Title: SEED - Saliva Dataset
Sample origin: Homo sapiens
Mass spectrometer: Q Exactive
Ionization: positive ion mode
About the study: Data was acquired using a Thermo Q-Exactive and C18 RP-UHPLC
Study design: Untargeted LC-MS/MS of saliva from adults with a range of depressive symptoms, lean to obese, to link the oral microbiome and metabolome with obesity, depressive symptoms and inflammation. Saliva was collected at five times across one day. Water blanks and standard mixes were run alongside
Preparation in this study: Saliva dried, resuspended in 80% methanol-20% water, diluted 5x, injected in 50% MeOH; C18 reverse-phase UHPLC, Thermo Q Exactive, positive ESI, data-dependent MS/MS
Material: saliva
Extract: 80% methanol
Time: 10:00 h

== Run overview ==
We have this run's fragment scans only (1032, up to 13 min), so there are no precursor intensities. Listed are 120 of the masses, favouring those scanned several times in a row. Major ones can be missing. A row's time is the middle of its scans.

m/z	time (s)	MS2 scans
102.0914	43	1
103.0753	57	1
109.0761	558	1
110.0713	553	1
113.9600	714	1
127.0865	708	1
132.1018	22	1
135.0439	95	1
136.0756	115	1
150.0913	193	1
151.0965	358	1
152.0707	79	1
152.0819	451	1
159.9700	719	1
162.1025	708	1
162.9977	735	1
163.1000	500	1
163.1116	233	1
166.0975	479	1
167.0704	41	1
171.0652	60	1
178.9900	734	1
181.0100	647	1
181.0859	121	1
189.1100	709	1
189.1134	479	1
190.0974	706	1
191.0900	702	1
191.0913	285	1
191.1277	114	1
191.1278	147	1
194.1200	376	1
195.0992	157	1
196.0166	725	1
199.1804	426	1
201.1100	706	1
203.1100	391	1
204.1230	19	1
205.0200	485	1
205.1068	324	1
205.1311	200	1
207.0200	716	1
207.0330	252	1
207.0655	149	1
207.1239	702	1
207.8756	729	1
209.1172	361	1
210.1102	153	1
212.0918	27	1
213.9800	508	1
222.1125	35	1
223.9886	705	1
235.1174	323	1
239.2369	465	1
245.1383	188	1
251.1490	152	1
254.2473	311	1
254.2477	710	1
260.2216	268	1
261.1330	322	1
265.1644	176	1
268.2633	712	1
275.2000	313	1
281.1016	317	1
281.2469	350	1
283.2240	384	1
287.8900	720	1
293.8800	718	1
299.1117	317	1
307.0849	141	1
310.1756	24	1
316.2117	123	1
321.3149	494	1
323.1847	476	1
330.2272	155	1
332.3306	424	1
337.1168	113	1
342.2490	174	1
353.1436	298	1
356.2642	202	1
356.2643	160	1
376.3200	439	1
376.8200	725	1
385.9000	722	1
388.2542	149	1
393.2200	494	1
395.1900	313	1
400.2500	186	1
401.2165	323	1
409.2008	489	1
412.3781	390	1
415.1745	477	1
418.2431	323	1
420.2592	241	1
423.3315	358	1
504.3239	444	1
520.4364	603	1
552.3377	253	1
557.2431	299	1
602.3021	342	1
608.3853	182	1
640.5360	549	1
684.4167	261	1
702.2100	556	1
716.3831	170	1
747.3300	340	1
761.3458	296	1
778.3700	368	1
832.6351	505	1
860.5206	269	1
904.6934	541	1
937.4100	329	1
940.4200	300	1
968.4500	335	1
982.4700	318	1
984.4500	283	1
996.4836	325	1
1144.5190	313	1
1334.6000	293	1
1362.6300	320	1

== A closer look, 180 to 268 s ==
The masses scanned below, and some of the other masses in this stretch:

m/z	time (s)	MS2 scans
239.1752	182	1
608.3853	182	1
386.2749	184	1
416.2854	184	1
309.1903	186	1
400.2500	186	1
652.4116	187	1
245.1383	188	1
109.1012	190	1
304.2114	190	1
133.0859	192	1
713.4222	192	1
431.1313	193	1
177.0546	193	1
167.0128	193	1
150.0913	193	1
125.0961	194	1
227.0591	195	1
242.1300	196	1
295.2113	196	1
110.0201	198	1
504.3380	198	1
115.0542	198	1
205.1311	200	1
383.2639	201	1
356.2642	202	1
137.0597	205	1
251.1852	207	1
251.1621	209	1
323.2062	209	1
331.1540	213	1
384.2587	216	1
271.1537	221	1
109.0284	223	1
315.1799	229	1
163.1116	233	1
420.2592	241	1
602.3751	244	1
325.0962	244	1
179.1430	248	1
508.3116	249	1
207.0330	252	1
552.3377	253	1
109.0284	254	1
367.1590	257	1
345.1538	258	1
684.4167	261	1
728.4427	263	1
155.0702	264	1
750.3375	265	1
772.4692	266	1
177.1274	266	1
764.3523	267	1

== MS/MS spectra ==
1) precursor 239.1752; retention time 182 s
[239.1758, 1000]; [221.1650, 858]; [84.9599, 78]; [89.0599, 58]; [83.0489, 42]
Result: The ion is C13H23N2O2+.
Fragment ions:
239.1758 C13H23N2O2+ precursor
221.1650 C13H21N2O+ (loss of H2O)
83.0489 C5H7O+

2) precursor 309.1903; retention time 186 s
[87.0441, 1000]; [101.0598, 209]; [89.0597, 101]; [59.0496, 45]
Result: Tentative composition C14H29O7+. This ion alone may not settle the call.
Fragment ions:
101.0598 C5H9O2+
89.0597 C4H9O2+
87.0441 C4H7O2+
59.0496 C3H7O+

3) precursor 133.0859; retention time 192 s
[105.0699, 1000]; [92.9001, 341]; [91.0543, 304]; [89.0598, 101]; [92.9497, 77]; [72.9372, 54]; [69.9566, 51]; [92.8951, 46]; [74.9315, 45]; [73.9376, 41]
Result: The ion is C6H13O3+. This scan alone may not settle the call. Some main peaks are unassigned, so the spectrum may be mixed.

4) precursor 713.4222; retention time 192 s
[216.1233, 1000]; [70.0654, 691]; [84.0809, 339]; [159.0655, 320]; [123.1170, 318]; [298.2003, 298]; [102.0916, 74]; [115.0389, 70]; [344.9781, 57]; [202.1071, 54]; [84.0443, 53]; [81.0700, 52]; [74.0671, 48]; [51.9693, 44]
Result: Small ions: 159.0655 C7H11O4+, 123.1170 C9H15+, 115.0389 C5H7O3+, 102.0916 C5H12NO+, 84.0809 C5H10N+, 84.0443 C4H6NO+, 81.0700 C6H9+, 70.0654 C4H8N+. Often a marker: 84.0809 (lysine or pipecolate immonium), 70.0654 (proline immonium); isomers are possible. Tentative formulas, best first: C36H61N2O12+, score 0.35. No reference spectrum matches.

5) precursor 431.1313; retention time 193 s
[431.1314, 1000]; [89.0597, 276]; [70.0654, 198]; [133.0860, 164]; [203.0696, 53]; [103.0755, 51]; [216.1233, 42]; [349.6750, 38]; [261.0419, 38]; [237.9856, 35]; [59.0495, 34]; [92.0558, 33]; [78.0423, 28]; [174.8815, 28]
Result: Small ions: 133.0860 C6H13O3+, 103.0755 C5H11O2+, 89.0597 C4H9O2+, 70.0654 C4H8N+, 59.0495 C3H7O+. Often a marker: 133.0860 (polyethylene glycol unit), 89.0597 (polyethylene glycol unit), 70.0654 (proline immonium); isomers are possible. Formula: undetermined. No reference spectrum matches.

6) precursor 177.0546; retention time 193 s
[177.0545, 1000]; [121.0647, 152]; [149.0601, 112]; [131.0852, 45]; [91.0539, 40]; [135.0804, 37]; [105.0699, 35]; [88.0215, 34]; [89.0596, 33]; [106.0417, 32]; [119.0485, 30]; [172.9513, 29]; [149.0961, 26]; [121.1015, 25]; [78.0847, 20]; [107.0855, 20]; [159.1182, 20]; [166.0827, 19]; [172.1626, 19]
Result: Ion C10H9O3+, likely [M+H]+ of C10H8O3; structure open.
Fragment ions:
177.0545 C10H9O3+ precursor
149.0601 C9H9O2+ (loss of CO)
121.0647 C8H9O+ (loss of C2O2)
119.0485 C8H7O+ (loss of C2H2O2)
106.0417 C7H6O+•
105.0699 C8H9+ (loss of C2O3)
91.0539 C7H7+ (loss of C3H2O3)
Ranked candidates for C10H8O3 [M+H]+:
4-Methylumbelliferone, Cc1cc(=O)oc2cc(O)ccc12 0.13
3,6-dimethyl-1-benzofuran-4,7-dione, CC1=CC(=O)c2c(C)coc2C1=O 0.04
3,5-dimethyl-1-benzofuran-4,7-dione, CC1=CC(=O)c2occ(C)c2C1=O 0.03
none of these 0.80

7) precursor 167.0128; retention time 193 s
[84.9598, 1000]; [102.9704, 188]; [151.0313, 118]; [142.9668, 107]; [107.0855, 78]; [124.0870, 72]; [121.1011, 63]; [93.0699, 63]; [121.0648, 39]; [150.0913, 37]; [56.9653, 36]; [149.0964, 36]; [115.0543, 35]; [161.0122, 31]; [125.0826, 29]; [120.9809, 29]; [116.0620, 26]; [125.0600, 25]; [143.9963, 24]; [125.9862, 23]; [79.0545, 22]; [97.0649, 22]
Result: Reads as calcium adduct ion (CaC5H7N2O2+). This scan alone may not settle the call.

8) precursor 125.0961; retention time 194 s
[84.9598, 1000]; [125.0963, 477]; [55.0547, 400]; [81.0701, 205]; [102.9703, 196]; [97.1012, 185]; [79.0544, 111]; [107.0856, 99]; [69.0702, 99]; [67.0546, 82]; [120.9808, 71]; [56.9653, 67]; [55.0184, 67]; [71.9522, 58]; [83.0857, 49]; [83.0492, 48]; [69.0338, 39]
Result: Ion C8H13O+, likely [M+H]+ of C8H12O; structure open.

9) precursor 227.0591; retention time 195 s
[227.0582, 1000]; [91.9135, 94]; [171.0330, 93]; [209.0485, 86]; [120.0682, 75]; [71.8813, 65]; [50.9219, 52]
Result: Reads as metal adduct ion. This scan alone may not settle the call.

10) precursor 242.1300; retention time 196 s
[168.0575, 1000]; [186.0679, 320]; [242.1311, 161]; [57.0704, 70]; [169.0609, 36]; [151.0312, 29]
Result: Likely threo-Dihydrobupropion, CC(NC(C)(C)C)C(O)c1cccc(Cl)c1 (C13H20ClNO, [M+H]+). Class: Benzene and substituted derivatives.
Fragment ions:
242.1311 C13H21ClNO+ precursor
186.0679 C9H13ClNO+ (*NC(C)C(O)c1cccc(Cl)c1)
168.0575 C9H11ClN+ (loss of C4H10O)
57.0704 C4H9+ (*C(C)(C)C)
Ranked candidates for C13H20ClNO [M+H]+:
threo-Dihydrobupropion, CC(NC(C)(C)C)C(O)c1cccc(Cl)c1 0.87
none of these 0.13

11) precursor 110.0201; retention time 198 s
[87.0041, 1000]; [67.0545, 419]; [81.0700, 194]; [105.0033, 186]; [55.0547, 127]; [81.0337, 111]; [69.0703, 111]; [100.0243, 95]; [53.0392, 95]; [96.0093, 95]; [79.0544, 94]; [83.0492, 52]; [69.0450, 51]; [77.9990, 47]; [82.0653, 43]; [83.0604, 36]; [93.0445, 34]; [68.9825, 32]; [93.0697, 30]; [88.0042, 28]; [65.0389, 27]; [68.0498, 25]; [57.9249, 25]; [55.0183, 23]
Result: Reads as inorganic or metal-containing ion. This scan alone may not settle the call.

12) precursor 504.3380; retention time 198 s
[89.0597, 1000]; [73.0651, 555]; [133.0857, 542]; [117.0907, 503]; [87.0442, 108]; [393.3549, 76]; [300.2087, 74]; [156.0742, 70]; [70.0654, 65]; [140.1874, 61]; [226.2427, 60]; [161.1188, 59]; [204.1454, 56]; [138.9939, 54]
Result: Tentatively CCOCCOCCOCCOCCOCCOCCOCCOCCOCCOCCO (C22H46O11, [M+NH4]+). Class: Organooxygen compounds.
Fragment ions:
133.0857 C6H13O3+
117.0907 C6H13O2+
89.0597 C4H9O2+
87.0442 C4H7O2+
73.0651 C4H9O+
Ranked candidates for C22H46O11 [M+NH4]+:
CCOCCOCCOCCOCCOCCOCCOCCOCCOCCOCCO 0.60
none of these 0.40

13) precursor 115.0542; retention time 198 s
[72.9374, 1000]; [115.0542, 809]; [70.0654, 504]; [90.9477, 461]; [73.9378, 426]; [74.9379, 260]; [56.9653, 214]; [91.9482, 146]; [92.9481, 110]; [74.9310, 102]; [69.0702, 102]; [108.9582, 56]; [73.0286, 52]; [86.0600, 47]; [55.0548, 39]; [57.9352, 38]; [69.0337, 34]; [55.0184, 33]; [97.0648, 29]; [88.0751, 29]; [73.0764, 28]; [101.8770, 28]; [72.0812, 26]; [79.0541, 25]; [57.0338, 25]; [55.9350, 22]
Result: Formula: undetermined. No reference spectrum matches.

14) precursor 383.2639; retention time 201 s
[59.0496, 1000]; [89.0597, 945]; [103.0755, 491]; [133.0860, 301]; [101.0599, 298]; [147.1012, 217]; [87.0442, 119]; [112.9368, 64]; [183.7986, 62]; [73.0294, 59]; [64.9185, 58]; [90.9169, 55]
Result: Ion C18H39O8+, likely [M+H]+ of C18H38O8; structure open. Class: Organooxygen compounds.
Fragment ions:
147.1012 C7H15O3+
133.0860 C6H13O3+
103.0755 C5H11O2+
101.0599 C5H9O2+
89.0597 C4H9O2+
87.0442 C4H7O2+
73.0294 C3H5O2+
59.0496 C3H7O+

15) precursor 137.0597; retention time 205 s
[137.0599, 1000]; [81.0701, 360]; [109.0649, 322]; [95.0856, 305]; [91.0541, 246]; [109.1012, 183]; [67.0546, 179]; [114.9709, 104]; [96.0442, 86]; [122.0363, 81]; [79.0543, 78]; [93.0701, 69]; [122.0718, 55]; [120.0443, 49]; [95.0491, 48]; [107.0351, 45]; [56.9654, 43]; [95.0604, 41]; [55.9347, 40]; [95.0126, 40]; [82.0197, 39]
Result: Ion C8H9O2+, likely [M+H]+ of C8H8O2; structure open.
Fragment ions:
137.0599 C8H9O2+ precursor
122.0363 C7H6O2+•
109.0649 C7H9O+ (loss of CO)
95.0491 C6H7O+ (loss of C2H2O)
95.0126 C5H3O2+ (loss of C3H6)
93.0701 C7H9+ (loss of CO2)
91.0541 C7H7+ (loss of CH2O2)
81.0701 C6H9+ (loss of C2O2)
79.0543 C6H7+ (loss of C2H2O2)
67.0546 C5H7+ (loss of C3H2O2)

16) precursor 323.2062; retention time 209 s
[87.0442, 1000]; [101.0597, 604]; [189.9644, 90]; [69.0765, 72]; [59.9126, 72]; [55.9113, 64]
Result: Tentative composition C15H31O7+. This ion alone may not settle the call.
Fragment ions:
101.0597 C5H9O2+
87.0442 C4H7O2+

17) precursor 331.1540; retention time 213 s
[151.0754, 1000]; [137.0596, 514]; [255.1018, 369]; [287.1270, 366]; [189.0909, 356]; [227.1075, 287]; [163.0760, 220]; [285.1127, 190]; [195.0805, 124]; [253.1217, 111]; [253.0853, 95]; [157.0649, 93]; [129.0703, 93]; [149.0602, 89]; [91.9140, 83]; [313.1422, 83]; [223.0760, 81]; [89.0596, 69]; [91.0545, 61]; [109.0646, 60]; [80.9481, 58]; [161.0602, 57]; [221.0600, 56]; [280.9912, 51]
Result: The ion is C19H23O5+.
Fragment ions:
287.1270 C17H19O4+ (loss of C2H4O)
285.1127 C17H17O4+ (loss of C2H6O)
255.1018 C16H15O3+ (loss of C3H8O2)
253.1217 C17H17O2+ (loss of C2H6O3)
253.0853 C16H13O3+
227.1075 C15H15O2+
195.0805 C14H11O+
189.0909 C12H13O2+
163.0760 C10H11O2+
161.0602 C10H9O2+
157.0649 C11H9O+
151.0754 C9H11O2+
149.0602 C9H9O2+
137.0596 C8H9O2+
129.0703 C10H9+
109.0646 C7H9O+
91.0545 C7H7+

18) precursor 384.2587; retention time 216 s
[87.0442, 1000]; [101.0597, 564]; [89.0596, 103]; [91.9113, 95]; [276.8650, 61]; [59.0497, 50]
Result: Ion C17H38NO8+, likely [M+NH4]+ of C17H34O8; structure open.
Fragment ions:
101.0597 C5H9O2+
89.0596 C4H9O2+
87.0442 C4H7O2+
59.0497 C3H7O+
Ranked candidates for C17H34O8 [M+NH4]+:
CC(=O)OCCOCCOCCOCCOCCOCCOC(C)C 0.18
none of these 0.82

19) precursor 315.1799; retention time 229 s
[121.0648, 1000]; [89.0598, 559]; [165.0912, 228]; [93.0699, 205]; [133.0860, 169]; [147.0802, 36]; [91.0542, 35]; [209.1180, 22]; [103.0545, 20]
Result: The ion is C16H27O6+. Class: Phenol ethers.
Fragment ions:
165.0912 C10H13O2+
133.0860 C6H13O3+
121.0648 C8H9O+
93.0699 C7H9+
89.0598 C4H9O2+

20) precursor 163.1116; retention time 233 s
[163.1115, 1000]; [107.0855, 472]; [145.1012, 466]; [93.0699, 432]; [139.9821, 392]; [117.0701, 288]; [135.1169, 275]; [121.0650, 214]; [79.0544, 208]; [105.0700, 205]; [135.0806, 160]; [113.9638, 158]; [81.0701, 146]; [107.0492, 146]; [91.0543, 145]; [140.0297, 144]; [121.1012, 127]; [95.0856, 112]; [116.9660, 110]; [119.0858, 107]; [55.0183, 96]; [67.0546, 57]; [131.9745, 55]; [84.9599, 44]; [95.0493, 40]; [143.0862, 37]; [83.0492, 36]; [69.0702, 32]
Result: The ion is C11H15O+.
Fragment ions:
163.1115 C11H15O+ precursor
145.1012 C11H13+ (loss of H2O)
135.1169 C10H15+ (loss of CO)
135.0806 C9H11O+ (loss of C2H4)
121.1012 C9H13+ (loss of C2H2O)
121.0650 C8H9O+ (loss of C3H6)
119.0858 C9H11+ (loss of C2H4O)
117.0701 C9H9+ (loss of C2H6O)
107.0855 C8H11+ (loss of C3H4O)
107.0492 C7H7O+ (loss of C4H8)
105.0700 C8H9+ (loss of C3H6O)
95.0856 C7H11+ (loss of C4H4O)
95.0493 C6H7O+ (loss of C5H8)
93.0699 C7H9+ (loss of C4H6O)
91.0543 C7H7+ (loss of C4H8O)
83.0492 C5H7O+ (loss of C6H8)
81.0701 C6H9+ (loss of C5H6O)
79.0544 C6H7+ (loss of C5H8O)
69.0702 C5H9+ (loss of C6H6O)
67.0546 C5H7+ (loss of C6H8O)
55.0183 C3H3O+

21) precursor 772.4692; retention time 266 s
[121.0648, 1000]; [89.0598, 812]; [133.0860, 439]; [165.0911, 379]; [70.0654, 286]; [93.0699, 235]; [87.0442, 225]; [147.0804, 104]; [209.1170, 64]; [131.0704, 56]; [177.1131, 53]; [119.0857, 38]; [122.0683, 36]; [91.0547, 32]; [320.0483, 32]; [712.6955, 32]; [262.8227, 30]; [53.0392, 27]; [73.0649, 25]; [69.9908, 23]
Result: The ion is C36H70NO16+. Class: Phenol ethers.
Fragment ions:
209.1170 C12H17O3+
177.1131 C8H17O4+
165.0911 C10H13O2+
147.0804 C10H11O+
133.0860 C6H13O3+
131.0704 C6H11O3+
121.0648 C8H9O+
93.0699 C7H9+
89.0598 C4H9O2+
87.0442 C4H7O2+

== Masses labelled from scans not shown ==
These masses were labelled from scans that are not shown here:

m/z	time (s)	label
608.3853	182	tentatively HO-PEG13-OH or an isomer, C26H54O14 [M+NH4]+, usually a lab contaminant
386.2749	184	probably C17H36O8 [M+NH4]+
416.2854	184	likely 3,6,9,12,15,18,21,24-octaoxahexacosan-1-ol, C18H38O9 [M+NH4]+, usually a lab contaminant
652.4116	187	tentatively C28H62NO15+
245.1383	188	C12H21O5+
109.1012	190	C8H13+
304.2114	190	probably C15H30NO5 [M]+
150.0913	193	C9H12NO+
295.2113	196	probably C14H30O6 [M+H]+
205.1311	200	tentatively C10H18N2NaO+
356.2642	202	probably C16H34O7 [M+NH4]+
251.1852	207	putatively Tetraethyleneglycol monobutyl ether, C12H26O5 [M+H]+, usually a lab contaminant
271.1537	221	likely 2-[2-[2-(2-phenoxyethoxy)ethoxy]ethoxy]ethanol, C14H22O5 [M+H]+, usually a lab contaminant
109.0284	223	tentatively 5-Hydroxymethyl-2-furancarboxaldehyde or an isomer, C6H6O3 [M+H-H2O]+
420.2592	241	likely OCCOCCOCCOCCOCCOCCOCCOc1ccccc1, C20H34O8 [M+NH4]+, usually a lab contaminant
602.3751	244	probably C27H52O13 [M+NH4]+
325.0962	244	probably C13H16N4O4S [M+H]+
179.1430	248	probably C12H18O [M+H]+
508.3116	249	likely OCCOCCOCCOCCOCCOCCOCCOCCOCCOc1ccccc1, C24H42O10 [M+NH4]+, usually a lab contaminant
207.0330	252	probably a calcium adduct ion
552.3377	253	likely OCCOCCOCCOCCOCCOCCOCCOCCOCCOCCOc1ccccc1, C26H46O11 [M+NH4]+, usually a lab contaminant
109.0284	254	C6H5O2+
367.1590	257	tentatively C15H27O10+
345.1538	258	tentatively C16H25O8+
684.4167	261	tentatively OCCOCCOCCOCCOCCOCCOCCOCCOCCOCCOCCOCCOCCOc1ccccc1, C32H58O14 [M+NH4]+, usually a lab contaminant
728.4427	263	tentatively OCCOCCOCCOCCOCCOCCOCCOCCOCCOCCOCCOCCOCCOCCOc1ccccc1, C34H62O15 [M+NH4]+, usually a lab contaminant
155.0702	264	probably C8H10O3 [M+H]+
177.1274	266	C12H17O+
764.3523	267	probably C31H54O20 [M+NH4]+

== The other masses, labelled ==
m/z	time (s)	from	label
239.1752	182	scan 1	C13H23N2O2+
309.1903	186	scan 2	tentatively C14H29O7+
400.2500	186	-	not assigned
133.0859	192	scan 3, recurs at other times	probably C6H13O3+ (the spectrum may be mixed) (perhaps background, or a peak's tail)
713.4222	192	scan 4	not assigned
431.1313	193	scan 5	not assigned
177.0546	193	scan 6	probably C10H8O3 [M+H]+
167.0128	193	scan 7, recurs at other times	probably a calcium adduct ion (perhaps background, or a peak's tail)
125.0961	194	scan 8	probably C8H12O [M+H]+
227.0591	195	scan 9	probably a metal adduct ion
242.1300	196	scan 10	likely threo-Dihydrobupropion, C13H20ClNO [M+H]+
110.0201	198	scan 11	probably an inorganic or metal-containing ion
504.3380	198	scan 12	tentatively CCOCCOCCOCCOCCOCCOCCOCCOCCOCCOCCO, C22H46O11 [M+NH4]+, usually a lab contaminant
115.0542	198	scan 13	not assigned
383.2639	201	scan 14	probably C18H38O8 [M+H]+
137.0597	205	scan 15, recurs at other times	probably C8H8O2 [M+H]+ (perhaps background, or a peak's tail)
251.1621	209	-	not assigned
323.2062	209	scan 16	tentatively C15H31O7+
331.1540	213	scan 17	C19H23O5+
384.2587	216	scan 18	probably C17H34O8 [M+NH4]+
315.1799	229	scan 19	C16H27O6+
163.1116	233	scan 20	C11H15O+
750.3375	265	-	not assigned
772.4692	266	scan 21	C36H70NO16+, in a PEG-type series, so probably a contaminant